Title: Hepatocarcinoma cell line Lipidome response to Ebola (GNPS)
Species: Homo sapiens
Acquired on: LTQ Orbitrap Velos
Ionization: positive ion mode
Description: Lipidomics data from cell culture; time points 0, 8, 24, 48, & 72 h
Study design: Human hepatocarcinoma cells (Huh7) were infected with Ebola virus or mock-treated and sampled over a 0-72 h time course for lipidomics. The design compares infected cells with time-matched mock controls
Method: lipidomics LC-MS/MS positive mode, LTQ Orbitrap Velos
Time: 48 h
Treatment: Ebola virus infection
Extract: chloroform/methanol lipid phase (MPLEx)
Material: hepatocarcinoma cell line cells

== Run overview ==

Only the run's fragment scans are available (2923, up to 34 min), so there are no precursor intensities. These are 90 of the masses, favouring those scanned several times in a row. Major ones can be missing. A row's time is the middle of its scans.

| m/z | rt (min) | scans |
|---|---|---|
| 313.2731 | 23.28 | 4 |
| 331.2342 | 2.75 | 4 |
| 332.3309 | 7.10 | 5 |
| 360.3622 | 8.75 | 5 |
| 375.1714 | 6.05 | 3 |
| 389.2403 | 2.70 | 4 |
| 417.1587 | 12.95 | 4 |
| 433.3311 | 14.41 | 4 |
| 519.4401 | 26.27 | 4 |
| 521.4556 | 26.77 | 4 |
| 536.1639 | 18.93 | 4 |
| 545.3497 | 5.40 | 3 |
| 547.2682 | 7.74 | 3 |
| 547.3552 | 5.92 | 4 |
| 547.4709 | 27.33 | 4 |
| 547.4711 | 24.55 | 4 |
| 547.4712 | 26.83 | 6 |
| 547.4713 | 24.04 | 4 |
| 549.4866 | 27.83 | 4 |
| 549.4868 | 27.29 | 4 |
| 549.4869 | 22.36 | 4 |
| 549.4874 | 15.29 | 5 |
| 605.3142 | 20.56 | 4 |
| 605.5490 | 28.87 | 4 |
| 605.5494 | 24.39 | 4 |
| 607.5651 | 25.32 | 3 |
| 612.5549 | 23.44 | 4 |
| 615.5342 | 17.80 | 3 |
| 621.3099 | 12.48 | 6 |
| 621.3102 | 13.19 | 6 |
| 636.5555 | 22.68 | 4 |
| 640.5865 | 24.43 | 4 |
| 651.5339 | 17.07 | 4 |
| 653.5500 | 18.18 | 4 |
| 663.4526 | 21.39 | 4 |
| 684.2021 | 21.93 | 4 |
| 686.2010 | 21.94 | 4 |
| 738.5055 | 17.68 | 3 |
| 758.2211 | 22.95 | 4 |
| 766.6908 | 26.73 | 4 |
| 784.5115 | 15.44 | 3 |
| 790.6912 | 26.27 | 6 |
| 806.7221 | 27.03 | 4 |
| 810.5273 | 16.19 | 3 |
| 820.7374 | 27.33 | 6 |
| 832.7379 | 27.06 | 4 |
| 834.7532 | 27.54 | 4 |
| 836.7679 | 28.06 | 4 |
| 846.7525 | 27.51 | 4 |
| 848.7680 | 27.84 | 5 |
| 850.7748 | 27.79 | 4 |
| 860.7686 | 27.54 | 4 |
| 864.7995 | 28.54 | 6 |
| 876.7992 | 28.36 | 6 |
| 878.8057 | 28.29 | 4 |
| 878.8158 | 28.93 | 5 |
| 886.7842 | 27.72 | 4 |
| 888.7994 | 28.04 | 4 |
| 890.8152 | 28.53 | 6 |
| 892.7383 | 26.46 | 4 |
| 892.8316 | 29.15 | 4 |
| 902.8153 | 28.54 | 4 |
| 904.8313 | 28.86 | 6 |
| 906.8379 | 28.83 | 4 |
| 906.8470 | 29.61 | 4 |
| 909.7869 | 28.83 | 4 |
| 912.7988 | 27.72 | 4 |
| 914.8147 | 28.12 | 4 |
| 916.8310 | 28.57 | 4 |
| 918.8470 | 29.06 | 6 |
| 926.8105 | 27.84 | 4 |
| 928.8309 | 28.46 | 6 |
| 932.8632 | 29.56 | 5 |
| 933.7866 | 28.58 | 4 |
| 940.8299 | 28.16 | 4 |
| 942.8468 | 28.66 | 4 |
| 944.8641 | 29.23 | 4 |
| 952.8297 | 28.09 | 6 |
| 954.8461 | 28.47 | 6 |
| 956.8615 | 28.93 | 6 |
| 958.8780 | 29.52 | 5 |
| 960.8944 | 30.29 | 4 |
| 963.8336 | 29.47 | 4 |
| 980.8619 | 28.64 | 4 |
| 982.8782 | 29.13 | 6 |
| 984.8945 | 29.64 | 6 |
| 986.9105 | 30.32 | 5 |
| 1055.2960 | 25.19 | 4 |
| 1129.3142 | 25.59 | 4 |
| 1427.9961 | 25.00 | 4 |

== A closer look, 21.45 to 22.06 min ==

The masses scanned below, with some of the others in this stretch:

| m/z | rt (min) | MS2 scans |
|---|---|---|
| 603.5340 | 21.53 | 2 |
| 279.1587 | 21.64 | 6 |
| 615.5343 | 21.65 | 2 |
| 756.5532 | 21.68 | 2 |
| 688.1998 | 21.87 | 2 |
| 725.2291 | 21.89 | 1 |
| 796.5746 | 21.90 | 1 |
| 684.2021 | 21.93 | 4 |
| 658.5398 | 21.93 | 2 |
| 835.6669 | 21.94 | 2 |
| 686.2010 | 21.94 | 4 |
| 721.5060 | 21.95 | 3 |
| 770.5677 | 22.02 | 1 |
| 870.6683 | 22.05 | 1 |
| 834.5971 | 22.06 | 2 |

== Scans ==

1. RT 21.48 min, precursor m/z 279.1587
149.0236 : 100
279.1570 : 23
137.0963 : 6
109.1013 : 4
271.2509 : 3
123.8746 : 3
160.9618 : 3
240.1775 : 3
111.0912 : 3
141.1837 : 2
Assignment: Tentatively Dibutyl phthalate, CCCCOC(=O)c1ccccc1C(=O)OCCCC or a related isomer (C16H22O4, [M+H]+).

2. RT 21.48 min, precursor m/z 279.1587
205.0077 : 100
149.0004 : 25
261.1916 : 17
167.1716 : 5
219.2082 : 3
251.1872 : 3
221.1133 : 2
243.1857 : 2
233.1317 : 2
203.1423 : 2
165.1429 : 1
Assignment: The ion is C16H23O4+. A better scan would help confirm this. Much of the strong signal is not assigned to this ion.

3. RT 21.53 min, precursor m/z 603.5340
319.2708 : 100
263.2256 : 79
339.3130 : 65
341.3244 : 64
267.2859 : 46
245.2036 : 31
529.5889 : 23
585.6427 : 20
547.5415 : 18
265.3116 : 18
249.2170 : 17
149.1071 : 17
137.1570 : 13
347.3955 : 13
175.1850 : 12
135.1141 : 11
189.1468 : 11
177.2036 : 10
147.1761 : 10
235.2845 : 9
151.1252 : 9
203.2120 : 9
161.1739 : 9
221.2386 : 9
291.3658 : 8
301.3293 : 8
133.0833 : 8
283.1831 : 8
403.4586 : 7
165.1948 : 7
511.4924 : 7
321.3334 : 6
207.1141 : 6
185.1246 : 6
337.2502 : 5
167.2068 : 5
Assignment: Tentative composition C39H71O4+. A better scan would help confirm this.

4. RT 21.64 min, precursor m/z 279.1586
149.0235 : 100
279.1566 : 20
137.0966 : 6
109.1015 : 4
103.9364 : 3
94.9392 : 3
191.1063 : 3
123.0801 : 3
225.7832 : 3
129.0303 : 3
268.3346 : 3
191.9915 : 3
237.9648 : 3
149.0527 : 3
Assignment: Tentatively Dibutyl phthalate, CCCCOC(=O)c1ccccc1C(=O)OCCCC or a related isomer (C16H22O4, [M+H]+). Class: Benzene and substituted derivatives.

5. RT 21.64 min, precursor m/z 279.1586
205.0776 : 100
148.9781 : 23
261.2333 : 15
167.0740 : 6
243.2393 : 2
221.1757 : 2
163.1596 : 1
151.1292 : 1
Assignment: The ion is C16H23O4+. A better scan would help confirm this. Much of the strong signal is not assigned to this ion.

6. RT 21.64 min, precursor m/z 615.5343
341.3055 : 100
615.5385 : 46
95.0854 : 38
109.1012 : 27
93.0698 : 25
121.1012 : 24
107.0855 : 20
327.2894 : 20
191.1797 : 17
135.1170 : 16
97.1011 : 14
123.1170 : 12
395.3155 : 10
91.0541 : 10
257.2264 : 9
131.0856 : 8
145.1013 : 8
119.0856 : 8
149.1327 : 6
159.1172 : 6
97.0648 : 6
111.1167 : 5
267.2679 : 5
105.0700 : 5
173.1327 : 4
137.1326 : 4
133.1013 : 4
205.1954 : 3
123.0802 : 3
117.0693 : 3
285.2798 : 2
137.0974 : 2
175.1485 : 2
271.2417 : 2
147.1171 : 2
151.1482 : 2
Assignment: Tentative composition C40H71O4+. Class: Glycerolipids.

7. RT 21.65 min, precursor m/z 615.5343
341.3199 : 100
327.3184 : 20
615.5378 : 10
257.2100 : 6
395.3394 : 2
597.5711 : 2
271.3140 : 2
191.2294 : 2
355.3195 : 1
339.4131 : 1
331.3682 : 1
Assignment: Tentative composition C40H71O4+. A better scan would help confirm this.

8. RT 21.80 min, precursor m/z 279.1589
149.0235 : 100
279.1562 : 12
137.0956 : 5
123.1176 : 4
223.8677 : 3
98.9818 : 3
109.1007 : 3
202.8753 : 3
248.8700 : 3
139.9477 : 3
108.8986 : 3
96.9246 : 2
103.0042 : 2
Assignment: Tentatively Dibutyl phthalate, CCCCOC(=O)c1ccccc1C(=O)OCCCC or a related isomer (C16H22O4, [M+H]+). Class: Benzene and substituted derivatives.

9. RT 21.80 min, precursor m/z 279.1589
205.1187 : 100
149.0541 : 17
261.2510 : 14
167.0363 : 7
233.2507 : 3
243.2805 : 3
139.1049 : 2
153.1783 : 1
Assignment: The ion is C16H23O4+. A better scan would help confirm this. Much of the strong signal is not assigned to this ion.

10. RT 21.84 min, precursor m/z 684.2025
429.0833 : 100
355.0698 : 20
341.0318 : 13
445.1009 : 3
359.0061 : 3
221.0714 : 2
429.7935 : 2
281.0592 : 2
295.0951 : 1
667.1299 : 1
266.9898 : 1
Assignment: Likely siloxane background ion. A better scan would help confirm this.

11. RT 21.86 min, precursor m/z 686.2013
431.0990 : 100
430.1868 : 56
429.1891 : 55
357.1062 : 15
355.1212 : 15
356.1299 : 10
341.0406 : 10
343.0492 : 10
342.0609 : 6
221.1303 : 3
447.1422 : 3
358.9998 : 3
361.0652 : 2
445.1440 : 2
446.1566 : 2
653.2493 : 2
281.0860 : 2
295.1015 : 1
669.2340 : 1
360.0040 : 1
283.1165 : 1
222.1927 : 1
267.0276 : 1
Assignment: Likely siloxane background ion. A better scan would help confirm this.

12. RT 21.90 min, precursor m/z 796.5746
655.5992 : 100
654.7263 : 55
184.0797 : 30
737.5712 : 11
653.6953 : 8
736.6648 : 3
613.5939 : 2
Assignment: The ion is C45H81NO8P+. What was isolated is the M+2 isotope of that ion.

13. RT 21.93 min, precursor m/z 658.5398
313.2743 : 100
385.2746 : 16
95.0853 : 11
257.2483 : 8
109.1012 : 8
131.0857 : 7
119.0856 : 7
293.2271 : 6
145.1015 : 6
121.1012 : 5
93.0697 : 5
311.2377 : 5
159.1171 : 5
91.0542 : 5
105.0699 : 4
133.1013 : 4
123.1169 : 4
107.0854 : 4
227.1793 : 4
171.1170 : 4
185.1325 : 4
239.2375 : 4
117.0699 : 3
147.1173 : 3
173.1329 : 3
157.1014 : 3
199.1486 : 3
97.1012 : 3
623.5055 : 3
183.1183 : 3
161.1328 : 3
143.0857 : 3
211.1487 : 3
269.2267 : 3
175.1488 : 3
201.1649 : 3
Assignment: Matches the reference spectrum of DG 16:0_22:6: C41H68O5, ion [M+NH4]+. Belongs to diacylglycerol.

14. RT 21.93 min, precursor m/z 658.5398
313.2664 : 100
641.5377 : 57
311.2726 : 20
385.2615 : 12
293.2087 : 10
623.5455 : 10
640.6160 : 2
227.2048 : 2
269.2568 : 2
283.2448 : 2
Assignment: The ion is C41H72NO5+. A better scan would help confirm this. Much of the strong signal is not assigned to this ion.

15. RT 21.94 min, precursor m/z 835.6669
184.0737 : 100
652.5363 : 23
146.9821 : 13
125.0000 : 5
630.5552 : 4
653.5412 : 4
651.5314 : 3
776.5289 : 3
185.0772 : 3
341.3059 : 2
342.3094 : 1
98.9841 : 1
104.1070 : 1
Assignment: Tentatively the lipid SM 44:5;O2 (C49H91N2O6P, [M+H]+). A better scan would help confirm this.

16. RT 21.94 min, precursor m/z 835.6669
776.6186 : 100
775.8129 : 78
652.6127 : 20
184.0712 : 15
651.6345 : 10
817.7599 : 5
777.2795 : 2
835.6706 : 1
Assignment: Tentatively the lipid SM 44:5;O2 (C49H91N2O6P, [M+H]+).

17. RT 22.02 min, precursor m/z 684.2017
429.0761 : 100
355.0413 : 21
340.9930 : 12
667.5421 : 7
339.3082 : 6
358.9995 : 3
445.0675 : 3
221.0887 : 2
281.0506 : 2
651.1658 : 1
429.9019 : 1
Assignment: Likely siloxane background ion. A better scan would help confirm this.

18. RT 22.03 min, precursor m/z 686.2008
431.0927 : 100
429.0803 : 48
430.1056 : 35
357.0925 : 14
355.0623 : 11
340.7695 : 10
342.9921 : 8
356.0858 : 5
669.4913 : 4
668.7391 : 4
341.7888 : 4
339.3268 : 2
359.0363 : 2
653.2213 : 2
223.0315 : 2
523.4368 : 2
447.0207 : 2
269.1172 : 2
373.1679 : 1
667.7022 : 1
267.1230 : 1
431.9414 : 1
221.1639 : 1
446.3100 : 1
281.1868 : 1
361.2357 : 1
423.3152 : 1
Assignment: Likely siloxane background ion. A better scan would help confirm this.

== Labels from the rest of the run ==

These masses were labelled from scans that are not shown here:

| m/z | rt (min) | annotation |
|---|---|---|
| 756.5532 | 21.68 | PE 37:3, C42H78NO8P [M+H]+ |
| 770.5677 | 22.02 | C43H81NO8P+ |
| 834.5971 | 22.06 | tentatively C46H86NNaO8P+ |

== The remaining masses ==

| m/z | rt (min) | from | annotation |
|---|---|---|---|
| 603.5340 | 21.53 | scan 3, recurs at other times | tentatively C39H71O4+ (perhaps background, or a peak's tail) |
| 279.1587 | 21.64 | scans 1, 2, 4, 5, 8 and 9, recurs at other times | tentatively Dibutyl phthalate or an isomer, C16H22O4 [M+H]+, usually a lab contaminant (perhaps background, or a peak's tail) |
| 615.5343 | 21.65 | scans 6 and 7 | tentatively C40H71O4+ |
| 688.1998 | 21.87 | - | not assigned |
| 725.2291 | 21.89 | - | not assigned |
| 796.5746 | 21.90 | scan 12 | perhaps an isotope peak of C45H81NO8P+ |
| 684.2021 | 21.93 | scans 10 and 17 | probably a siloxane background ion |
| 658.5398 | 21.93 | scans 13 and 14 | putatively DG 16:0_22:6, C41H68O5 [M+NH4]+ |
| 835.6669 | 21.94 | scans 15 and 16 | tentatively SM 44:5;O2, C49H91N2O6P [M+H]+ |
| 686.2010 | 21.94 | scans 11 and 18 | probably a siloxane background ion |
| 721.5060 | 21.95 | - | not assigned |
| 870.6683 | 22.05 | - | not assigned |